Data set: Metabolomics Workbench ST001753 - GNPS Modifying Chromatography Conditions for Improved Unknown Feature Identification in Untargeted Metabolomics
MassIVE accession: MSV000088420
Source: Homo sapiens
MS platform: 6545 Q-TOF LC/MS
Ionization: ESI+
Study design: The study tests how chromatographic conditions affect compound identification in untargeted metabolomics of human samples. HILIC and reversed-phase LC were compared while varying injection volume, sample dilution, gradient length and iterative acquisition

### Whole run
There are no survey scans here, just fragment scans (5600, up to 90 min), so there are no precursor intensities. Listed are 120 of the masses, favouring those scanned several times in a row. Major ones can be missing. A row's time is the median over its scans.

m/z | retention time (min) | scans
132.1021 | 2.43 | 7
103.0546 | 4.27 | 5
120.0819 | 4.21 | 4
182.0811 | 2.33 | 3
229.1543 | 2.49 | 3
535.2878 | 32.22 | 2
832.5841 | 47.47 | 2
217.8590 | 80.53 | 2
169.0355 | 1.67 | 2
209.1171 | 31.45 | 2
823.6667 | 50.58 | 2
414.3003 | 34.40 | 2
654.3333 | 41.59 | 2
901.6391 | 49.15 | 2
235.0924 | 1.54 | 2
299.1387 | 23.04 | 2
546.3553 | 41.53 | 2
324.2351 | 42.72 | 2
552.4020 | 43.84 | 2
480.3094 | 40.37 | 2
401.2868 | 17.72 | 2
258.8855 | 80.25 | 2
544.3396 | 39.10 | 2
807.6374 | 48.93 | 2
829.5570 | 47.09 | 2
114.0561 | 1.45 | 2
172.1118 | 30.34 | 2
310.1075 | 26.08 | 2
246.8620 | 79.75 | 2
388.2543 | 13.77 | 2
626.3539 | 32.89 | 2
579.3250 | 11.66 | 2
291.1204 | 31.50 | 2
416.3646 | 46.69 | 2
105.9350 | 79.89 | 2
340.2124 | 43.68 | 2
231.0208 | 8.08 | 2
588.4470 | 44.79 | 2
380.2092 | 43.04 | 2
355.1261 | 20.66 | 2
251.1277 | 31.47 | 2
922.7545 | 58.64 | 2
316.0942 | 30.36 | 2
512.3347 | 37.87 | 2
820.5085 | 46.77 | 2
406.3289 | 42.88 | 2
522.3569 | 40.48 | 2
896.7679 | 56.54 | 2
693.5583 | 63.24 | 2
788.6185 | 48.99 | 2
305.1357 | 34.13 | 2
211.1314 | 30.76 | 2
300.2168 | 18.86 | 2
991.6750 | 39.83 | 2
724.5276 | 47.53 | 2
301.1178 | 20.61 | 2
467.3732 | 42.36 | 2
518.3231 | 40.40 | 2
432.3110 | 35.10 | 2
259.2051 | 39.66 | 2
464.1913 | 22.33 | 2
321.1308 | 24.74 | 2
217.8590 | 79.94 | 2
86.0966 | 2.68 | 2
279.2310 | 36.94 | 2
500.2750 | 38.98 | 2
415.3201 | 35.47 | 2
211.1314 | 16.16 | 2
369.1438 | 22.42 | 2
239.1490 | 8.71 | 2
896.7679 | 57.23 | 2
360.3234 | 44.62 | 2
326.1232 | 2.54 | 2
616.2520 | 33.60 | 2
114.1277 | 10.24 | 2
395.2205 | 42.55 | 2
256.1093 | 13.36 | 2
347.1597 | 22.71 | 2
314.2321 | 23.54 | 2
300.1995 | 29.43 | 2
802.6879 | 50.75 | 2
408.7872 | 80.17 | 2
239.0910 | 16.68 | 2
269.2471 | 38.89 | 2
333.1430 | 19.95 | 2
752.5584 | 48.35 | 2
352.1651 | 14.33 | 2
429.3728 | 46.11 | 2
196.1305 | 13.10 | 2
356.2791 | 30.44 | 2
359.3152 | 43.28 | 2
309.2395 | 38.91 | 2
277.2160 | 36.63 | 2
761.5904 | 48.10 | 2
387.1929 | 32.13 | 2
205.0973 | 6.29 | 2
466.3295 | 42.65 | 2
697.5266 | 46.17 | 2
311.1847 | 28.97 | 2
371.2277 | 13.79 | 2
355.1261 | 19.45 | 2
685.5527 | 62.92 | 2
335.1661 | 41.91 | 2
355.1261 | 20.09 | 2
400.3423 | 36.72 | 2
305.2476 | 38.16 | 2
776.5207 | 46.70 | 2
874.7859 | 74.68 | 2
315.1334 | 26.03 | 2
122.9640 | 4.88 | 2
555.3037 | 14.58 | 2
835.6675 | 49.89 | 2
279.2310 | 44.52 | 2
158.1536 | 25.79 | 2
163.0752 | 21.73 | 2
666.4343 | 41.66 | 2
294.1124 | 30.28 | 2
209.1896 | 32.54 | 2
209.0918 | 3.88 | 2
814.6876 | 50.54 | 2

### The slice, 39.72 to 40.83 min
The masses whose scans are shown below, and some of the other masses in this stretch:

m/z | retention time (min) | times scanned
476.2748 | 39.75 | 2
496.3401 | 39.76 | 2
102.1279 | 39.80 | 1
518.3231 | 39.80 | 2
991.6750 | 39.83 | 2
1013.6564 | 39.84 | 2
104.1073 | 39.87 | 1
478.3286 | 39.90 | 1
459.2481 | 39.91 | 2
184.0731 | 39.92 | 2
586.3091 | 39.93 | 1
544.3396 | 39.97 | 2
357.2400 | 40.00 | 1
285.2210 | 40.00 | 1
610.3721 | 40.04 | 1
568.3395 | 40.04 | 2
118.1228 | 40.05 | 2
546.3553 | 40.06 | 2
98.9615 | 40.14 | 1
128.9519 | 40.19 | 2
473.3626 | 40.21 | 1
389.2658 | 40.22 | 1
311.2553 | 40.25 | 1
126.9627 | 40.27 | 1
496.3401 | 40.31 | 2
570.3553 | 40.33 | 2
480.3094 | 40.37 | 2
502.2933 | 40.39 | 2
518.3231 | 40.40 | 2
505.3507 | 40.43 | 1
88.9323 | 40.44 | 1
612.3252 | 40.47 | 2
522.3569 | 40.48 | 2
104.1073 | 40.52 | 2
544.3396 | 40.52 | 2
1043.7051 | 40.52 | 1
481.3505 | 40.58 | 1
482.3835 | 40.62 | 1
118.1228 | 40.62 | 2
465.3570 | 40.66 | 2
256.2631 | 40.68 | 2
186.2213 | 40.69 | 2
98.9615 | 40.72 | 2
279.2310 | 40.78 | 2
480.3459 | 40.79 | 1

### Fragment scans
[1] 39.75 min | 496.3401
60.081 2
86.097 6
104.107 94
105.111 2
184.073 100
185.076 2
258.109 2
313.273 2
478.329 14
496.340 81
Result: [M+H]+ of LPC 16:0, C24H50NO7P (rule-based lipid annotation).
Peak formulas, by exact mass:
- 496.340 = C24H51NO7P+ precursor
- 478.329 = C24H49NO6P+ (loss of H2O)
- 184.073 = C5H15NO4P+
- 104.107 = C5H14NO+
- 86.097 = C5H12N+

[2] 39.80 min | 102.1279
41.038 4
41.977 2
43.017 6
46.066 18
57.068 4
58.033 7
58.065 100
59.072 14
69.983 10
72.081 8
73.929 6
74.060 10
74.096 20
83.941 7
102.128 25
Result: C6H16N+; most likely C6H15N as [M+H]+. No structure assigned. Confidence 0.93.
Peak formulas, by exact mass:
- 102.128 = C6H16N+ precursor
- 74.096 = C4H12N+ (loss of C2H4)
- 72.081 = C4H10N+ (loss of C2H6)
- 58.065 = C3H8N+ (loss of C3H8)
- 46.066 = C2H8N+ (loss of C4H8)
Candidates for C6H15N [M+H]+, with the chance of each:
- Triethylamine, CCN(CC)CC, p=0.45
- not listed, p=0.55

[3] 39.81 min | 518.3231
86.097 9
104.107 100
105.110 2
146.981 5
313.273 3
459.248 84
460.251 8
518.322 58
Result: Appears at about the same time as scan 1, and together they fit one molecule, C24H50NO7P, as [M+H]+ there and [M+Na]+ here. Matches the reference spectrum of LPC 16:0: C24H50NO7P, ion [M+Na]+.
Peak formulas, by exact mass:
- 518.322 = C24H50NNaO7P+ precursor
- 459.248 = C21H41NaO7P+ (loss of C3H9N)
- 313.273 = C19H37O3+
- 146.981 = C2H5NaO4P+
- 104.107 = C5H14NO+
- 86.097 = C5H12N+

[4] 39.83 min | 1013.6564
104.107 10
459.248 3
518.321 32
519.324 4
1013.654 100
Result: Comes out with scan 1, and the two masses fit one molecule, C24H50NO7P, as [M+H]+ there and [2M+Na]+ here. The ion is then C48H100N2NaO14P2+.
Peak formulas, by exact mass:
- 1013.654 = C48H100N2NaO14P2+ precursor
- 104.107 = C5H14NO+

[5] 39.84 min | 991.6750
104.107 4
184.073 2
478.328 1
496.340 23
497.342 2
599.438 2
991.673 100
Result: Comes out with scan 1, and together they fit one molecule, C24H50NO7P, as [M+H]+ there and [2M+H]+ here. That would make the ion C48H101N2O14P2+.
Peak formulas, by exact mass:
- 991.673 = C48H101N2O14P2+ precursor
- 184.073 = C5H15NO4P+
- 104.107 = C5H14NO+

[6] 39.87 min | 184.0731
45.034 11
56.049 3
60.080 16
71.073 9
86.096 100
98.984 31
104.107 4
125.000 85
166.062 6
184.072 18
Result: The ion is C5H15NO4P+. Confidence 1.00.
Peak formulas, by exact mass:
- 184.072 = C5H15NO4P+ precursor
- 166.062 = C5H13NO3P+ (loss of H2O)
- 125.000 = C2H6O4P+ (loss of C3H9N)
- 98.984 = H4O4P+ (loss of C5H11N)
- 86.096 = C5H12N+ (loss of H3PO4)
- 60.080 = C3H10N+
- 45.034 = C2H5O+

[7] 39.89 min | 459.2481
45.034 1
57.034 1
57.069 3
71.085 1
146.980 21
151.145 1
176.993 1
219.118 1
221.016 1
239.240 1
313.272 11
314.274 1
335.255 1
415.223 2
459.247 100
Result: Tentative composition C21H41NaO7P+. Confidence 0.59.
Peak formulas, by exact mass:
- 459.247 = C21H41NaO7P+ precursor
- 335.255 = C19H36NaO3+
- 313.272 = C19H37O3+
- 146.980 = C2H5NaO4P+
- 57.069 = C4H9+
- 57.034 = C3H5O+
- 45.034 = C2H5O+
Candidates for C21H41O7P [M+Na]+, with the chance of each:
- CCCCCCCCCCCCCCCC(=O)OCC(O)COP1(=O)OCCO1 (in silico), p=0.12
- not listed, p=0.88

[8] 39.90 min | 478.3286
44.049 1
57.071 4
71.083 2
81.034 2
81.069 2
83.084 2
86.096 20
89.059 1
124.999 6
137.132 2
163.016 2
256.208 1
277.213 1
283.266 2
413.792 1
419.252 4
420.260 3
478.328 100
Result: Probably LPC 16:0, C24H50NO7P, as [M+H-H2O]+. Confidence 0.77.
Peak formulas, by exact mass:
- 478.328 = C24H49NO6P+ precursor
- 419.252 = C21H40O6P+ (loss of C3H9N)
- 163.016 = C5H8O4P+
- 137.132 = C10H17+
- 124.999 = C2H6O4P+
- 86.096 = C5H12N+
- 83.084 = C6H11+
- 81.069 = C6H9+
- 81.034 = C5H5O+
- 57.071 = C4H9+
- 44.049 = C2H6N+

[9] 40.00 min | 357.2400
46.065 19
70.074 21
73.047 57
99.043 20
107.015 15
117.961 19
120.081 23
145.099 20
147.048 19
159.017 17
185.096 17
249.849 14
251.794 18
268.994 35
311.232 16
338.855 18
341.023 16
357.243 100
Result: Small ions: 120.081 C8H10N+, 46.065 C2H8N+. Commonly read as 120.081 (phenylalanine immonium), though other structures fit.

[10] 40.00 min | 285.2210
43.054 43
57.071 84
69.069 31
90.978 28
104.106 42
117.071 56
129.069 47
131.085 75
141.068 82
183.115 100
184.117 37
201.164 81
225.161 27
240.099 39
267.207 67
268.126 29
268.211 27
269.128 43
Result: The ion is C20H29O+.

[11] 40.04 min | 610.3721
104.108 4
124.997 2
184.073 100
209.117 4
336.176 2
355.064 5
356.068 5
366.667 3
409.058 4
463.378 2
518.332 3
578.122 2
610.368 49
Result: C29H57NO10P+; most likely C29H56NO10P as [M+H]+. No structure assigned. Confidence 0.86. Class: Glycerophospholipids.
Peak formulas, by exact mass:
- 610.368 = C29H57NO10P+ precursor
- 184.073 = C5H15NO4P+
- 104.108 = C5H14NO+

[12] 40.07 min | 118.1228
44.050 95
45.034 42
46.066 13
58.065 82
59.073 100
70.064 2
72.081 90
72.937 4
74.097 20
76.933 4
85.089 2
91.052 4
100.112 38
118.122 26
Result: Likely N,N-Diethylethanolamine, CCN(CC)CCO (C6H15NO, [M+H]+). Confidence 0.80.
Peak formulas, by exact mass:
- 118.122 = C6H16NO+ precursor
- 100.112 = C6H14N+ (loss of H2O)
- 74.097 = C4H12N+ (loss of C2H4O)
- 72.081 = C4H10N+ (loss of C2H6O)
- 58.065 = C3H8N+ (loss of C3H8O)
- 46.066 = C2H8N+ (loss of C4H8O)
- 45.034 = C2H5O+ (loss of C4H11N)
- 44.050 = C2H6N+ (loss of C4H10O)
Candidates for C6H15NO [M+H]+, with the chance of each:
- N,N-Diethylethanolamine, CCN(CC)CCO, p=0.80
- not listed, p=0.20

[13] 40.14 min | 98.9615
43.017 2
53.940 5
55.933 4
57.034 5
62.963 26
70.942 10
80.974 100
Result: Likely inorganic or metal-containing ion. Confidence 0.80.

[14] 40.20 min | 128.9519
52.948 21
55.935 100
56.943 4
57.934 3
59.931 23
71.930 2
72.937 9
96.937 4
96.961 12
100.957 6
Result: Likely inorganic or metal-containing ion. Confidence 0.80.

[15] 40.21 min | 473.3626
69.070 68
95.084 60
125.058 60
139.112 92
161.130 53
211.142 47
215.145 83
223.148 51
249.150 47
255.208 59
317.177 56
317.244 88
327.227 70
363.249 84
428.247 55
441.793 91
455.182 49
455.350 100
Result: Precursor loses H2O to 455.350. Small ions: 69.070 C5H9+.

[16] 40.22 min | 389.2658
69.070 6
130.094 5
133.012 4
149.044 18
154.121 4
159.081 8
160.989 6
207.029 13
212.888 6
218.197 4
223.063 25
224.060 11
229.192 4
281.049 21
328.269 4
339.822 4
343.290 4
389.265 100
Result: Small ions: 69.070 C5H9+.

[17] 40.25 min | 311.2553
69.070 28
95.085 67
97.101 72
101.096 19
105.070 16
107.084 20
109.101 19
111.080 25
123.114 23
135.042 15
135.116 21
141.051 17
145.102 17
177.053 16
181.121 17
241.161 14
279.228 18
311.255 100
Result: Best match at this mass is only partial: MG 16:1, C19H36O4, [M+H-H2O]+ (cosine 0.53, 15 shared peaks). Precursor loses CH4O to 279.228. Small ions: 109.101 C8H13+, 105.070 C8H9+, 97.101 C7H13+, 69.070 C5H9+.

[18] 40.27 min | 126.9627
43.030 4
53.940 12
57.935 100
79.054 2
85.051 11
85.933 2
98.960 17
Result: Likely inorganic or metal-containing ion. Confidence 0.80.

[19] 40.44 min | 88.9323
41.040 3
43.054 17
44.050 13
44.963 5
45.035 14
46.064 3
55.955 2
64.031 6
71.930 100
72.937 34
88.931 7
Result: Likely inorganic or metal-containing ion. Confidence 0.80.

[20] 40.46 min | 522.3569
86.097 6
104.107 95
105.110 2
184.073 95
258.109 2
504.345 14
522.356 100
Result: Lipid: LPC 18:1 (C26H52NO7P, [M+H]+).
Peak formulas, by exact mass:
- 522.356 = C26H53NO7P+ precursor
- 504.345 = C26H51NO6P+ (loss of H2O)
- 184.073 = C5H15NO4P+
- 104.107 = C5H14NO+
- 86.097 = C5H12N+

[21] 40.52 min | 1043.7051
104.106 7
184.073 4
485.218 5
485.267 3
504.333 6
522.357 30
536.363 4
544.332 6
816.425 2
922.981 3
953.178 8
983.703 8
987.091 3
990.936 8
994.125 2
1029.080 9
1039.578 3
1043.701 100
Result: Appears at about the same time as scan 20, and together they fit one molecule, C26H52NO7P, as [M+H]+ there and [2M+H]+ here. The ion is then C52H105N2O14P2+.

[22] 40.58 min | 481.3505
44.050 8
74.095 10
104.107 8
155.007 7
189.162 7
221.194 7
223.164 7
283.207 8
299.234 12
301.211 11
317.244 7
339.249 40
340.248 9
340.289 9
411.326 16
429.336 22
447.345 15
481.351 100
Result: Small ions: 104.107 C5H14NO+, 74.095 C4H12N+, 44.050 C2H6N+. Commonly read as 104.107 (choline), though other structures fit.

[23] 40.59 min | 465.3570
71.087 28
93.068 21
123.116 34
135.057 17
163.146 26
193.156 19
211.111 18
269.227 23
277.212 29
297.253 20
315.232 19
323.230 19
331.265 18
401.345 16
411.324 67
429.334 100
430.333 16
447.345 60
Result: The ion is C28H49O5+. Confidence 0.93.
Peak formulas, by exact mass:
- 447.345 = C28H47O4+ (loss of H2O)
- 429.334 = C28H45O3+ (loss of 2 H2O)
- 411.324 = C28H43O2+ (loss of 3 H2O)
- 331.265 = C22H35O2+
- 211.111 = C15H15O+
- 123.116 = C9H15+
- 71.087 = C5H11+

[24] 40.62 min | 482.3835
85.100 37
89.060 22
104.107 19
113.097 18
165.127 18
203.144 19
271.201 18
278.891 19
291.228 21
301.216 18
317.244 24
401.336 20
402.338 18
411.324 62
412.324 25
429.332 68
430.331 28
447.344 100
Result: Tentative composition C28H52NO5+. This ion alone may not settle the call. Confidence 0.82.
Peak formulas, by exact mass:
- 447.344 = C28H47O4+ (loss of H2O + NH3)
- 430.331 = C27H44NO3+
- 411.324 = C28H43O2+
- 402.338 = C26H44NO2+
- 203.144 = C14H19O+
- 165.127 = C11H17O+
- 104.107 = C5H14NO+
- 85.100 = C6H13+

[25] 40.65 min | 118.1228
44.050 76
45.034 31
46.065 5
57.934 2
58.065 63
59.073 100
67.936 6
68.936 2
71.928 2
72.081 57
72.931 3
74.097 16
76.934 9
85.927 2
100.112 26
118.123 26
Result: Likely N,N-Diethylethanolamine, CCN(CC)CCO (C6H15NO, [M+H]+). Confidence 0.80.
Peak formulas, by exact mass:
- 118.123 = C6H16NO+ precursor
- 100.112 = C6H14N+ (loss of H2O)
- 74.097 = C4H12N+ (loss of C2H4O)
- 72.081 = C4H10N+ (loss of C2H6O)
- 58.065 = C3H8N+ (loss of C3H8O)
- 46.065 = C2H8N+ (loss of C4H8O)
- 45.034 = C2H5O+ (loss of C4H11N)
- 44.050 = C2H6N+ (loss of C4H10O)
Candidates for C6H15NO [M+H]+, with the chance of each:
- N,N-Diethylethanolamine, CCN(CC)CCO, p=0.80
- not listed, p=0.20

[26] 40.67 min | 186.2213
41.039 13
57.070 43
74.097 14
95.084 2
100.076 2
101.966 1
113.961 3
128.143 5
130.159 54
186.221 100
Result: The ion is C12H28N+. Confidence 1.00.
Peak formulas, by exact mass:
- 186.221 = C12H28N+ precursor
- 130.159 = C8H20N+ (loss of C4H8)
- 128.143 = C8H18N+ (loss of C4H10)
- 74.097 = C4H12N+
- 57.070 = C4H9+
- 41.039 = C3H5+

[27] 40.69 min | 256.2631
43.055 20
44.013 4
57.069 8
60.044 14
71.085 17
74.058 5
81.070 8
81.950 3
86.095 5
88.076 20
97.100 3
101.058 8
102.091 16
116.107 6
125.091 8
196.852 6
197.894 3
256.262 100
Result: C16H34NO+; most likely C16H33NO as [M+H]+. No structure assigned. Confidence 0.95.
Peak formulas, by exact mass:
- 256.262 = C16H34NO+ precursor
- 116.107 = C6H14NO+
- 102.091 = C5H12NO+
- 97.100 = C7H13+
- 88.076 = C4H10NO+
- 86.095 = C5H12N+
- 81.070 = C6H9+
- 71.085 = C5H11+
- 60.044 = C2H6NO+
- 57.069 = C4H9+
- 44.013 = CH2NO+
- 43.055 = C3H7+
Candidates for C16H33NO [M+H]+, with the chance of each:
- Palmitamide, CCCCCCCCCCCCCCCC(N)=O, p=0.11
- not listed, p=0.89

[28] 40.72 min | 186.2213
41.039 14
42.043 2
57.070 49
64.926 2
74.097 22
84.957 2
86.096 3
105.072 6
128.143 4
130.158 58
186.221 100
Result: The ion is C12H28N+. Confidence 1.00. Class: Organonitrogen compounds.
Peak formulas, by exact mass:
- 186.221 = C12H28N+ precursor
- 130.158 = C8H20N+ (loss of C4H8)
- 128.143 = C8H18N+ (loss of C4H10)
- 86.096 = C5H12N+
- 74.097 = C4H12N+
- 57.070 = C4H9+
- 41.039 = C3H5+

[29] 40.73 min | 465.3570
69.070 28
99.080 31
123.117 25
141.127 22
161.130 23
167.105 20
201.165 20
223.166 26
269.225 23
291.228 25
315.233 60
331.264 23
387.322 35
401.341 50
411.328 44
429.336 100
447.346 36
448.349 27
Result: C28H49O5+; most likely C28H48O5 as [M+H]+. No structure assigned. Confidence 0.82.
Peak formulas, by exact mass:
- 447.346 = C28H47O4+ (loss of H2O)
- 429.336 = C28H45O3+ (loss of 2 H2O)
- 411.328 = C28H43O2+ (loss of 3 H2O)
- 401.341 = C27H45O2+ (loss of CH2O2 + H2O)
- 387.322 = C26H43O2+ (loss of C2H6O3)
- 331.264 = C22H35O2+
- 201.165 = C15H21+
- 141.127 = C9H17O+
- 123.117 = C9H15+
- 99.080 = C6H11O+
- 69.070 = C5H9+
Candidates for C28H48O5 [M+H]+, with the chance of each:
- CC(C)C(C)C(O)C(O)C(C)C1CCC2C3CC(=O)OC4CC(O)CCC4(C)C3CCC12C, p=0.09
- Castasterone, CC(C)C(C)C(O)C(O)C(C)C1CCC2C3CC(=O)C4CC(O)C(O)CC4(C)C3CCC12C, p=0.07
- 7-oxotyphasterol, CC(C)C(C)C(O)C(O)C(C)C1CCC2C3COC(=O)C4CC(O)CCC4(C)C3CCC12C, p=0.05
- not listed, p=0.79

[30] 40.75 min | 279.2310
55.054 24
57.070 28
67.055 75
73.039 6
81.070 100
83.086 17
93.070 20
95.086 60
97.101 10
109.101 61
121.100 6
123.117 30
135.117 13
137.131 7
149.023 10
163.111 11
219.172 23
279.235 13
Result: The ion is C18H31O2+. Confidence 1.00. Class: Fatty Acyls.
Peak formulas, by exact mass:
- 279.235 = C18H31O2+ precursor
- 163.111 = C11H15O+
- 135.117 = C10H15+
- 123.117 = C9H15+
- 121.100 = C9H13+
- 109.101 = C8H13+
- 97.101 = C7H13+
- 95.086 = C7H11+
- 93.070 = C7H9+
- 83.086 = C6H11+
- 81.070 = C6H9+
- 67.055 = C5H7+
- 57.070 = C4H9+
- 55.054 = C4H7+

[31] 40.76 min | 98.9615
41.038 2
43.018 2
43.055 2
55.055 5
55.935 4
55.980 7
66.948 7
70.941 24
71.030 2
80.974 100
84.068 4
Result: Likely inorganic or metal-containing ion. Confidence 0.80.

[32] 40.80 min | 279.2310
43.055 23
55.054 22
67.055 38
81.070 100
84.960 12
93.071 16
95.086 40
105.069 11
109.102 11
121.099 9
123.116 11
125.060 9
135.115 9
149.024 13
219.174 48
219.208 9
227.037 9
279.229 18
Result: The ion is C18H31O2+. Confidence 1.00.
Peak formulas, by exact mass:
- 279.229 = C18H31O2+ precursor
- 219.174 = C15H23O+ (loss of C3H8O)
- 135.115 = C10H15+
- 125.060 = C7H9O2+
- 123.116 = C9H15+
- 109.102 = C8H13+
- 105.069 = C8H9+
- 95.086 = C7H11+
- 81.070 = C6H9+
- 67.055 = C5H7+
- 55.054 = C4H7+
- 43.055 = C3H7+

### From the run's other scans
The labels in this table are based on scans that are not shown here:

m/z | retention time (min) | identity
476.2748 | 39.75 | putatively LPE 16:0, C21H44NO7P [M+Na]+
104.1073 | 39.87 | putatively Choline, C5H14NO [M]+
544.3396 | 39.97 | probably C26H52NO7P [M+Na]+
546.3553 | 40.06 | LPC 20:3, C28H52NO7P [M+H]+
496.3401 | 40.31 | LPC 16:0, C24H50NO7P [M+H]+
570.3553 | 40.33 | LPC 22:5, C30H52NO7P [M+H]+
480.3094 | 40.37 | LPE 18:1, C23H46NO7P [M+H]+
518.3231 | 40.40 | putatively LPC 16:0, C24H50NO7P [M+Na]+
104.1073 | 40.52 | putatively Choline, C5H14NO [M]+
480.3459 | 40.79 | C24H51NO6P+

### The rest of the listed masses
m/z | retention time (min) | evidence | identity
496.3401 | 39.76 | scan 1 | LPC 16:0, C24H50NO7P [M+H]+
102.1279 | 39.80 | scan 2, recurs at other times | probably C6H15N [M+H]+ (perhaps background, or a peak's tail)
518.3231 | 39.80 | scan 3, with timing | probably [M+Na]+ of the molecule that gives 496.3401 (LPC 16:0)
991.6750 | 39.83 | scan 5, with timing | probably [2M+H]+ of the molecule that gives 496.3401 (LPC 16:0)
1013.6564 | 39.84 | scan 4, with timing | probably [2M+Na]+ of the molecule that gives 496.3401 (LPC 16:0)
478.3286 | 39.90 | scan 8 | likely LPC 16:0, C24H50NO7P [M+H-H2O]+
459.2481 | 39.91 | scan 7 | tentatively C21H41NaO7P+
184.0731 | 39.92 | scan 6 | C5H15NO4P+
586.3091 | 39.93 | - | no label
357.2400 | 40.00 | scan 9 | no label
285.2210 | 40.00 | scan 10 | probably C20H29O+
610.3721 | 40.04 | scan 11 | probably C29H56NO10P [M+H]+
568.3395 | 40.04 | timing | probably [M+Na]+ of the molecule that gives 546.3553 (LPC 20:3)
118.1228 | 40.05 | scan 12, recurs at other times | likely N,N-Diethylethanolamine, C6H15NO [M+H]+, usually a lab contaminant (perhaps background, or a peak's tail)
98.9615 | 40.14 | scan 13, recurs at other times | probably an inorganic or metal-containing ion (perhaps background, or a peak's tail)
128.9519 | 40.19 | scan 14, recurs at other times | probably an inorganic or metal-containing ion (perhaps background, or a peak's tail)
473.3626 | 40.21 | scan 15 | no label
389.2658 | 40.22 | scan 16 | no label
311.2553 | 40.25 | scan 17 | no label
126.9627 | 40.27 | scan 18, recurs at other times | probably an inorganic or metal-containing ion (perhaps background, or a peak's tail)
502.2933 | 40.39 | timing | probably [M+Na]+ of the molecule that gives 480.3094 (LPE 18:1)
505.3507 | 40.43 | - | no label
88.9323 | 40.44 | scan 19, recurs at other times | probably an inorganic or metal-containing ion (perhaps background, or a peak's tail)
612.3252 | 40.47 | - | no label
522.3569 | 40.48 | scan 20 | LPC 18:1, C26H52NO7P [M+H]+
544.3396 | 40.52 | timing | probably [M+Na]+ of the molecule that gives 522.3569 (LPC 18:1)
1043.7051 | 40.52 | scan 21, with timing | probably [2M+H]+ of the molecule that gives 522.3569 (LPC 18:1)
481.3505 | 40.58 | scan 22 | no label
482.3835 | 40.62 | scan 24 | tentatively C28H52NO5+
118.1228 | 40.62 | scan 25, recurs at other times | likely N,N-Diethylethanolamine, C6H15NO [M+H]+, usually a lab contaminant (perhaps background, or a peak's tail)
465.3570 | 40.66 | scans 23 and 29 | probably C28H48O5 [M+H]+
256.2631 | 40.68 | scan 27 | probably C16H33NO [M+H]+
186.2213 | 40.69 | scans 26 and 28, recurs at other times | C12H28N+ (perhaps background, or a peak's tail)
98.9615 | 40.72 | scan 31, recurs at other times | probably an inorganic or metal-containing ion (perhaps background, or a peak's tail)
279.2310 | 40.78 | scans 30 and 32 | C18H31O2+

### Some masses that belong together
- At 39.76 min, 4 masses probably come from one molecule, LPC 16:0 (C24H50NO7P): 496.3401 [M+H]+, 518.3231 [M+Na]+, 991.6750 [2M+H]+ and 1013.6564 [2M+Na]+.
- At 40.06 min, 2 masses probably come from one molecule, LPC 20:3 (C28H52NO7P): 546.3553 [M+H]+ and 568.3395 [M+Na]+.
- At 40.37 min, 2 masses probably come from one molecule, LPE 18:1 (C23H46NO7P): 480.3094 [M+H]+ and 502.2933 [M+Na]+.
- At 40.48 min, 3 masses probably come from one molecule, LPC 18:1 (C26H52NO7P): 522.3569 [M+H]+, 544.3396 [M+Na]+ and 1043.7051 [2M+H]+.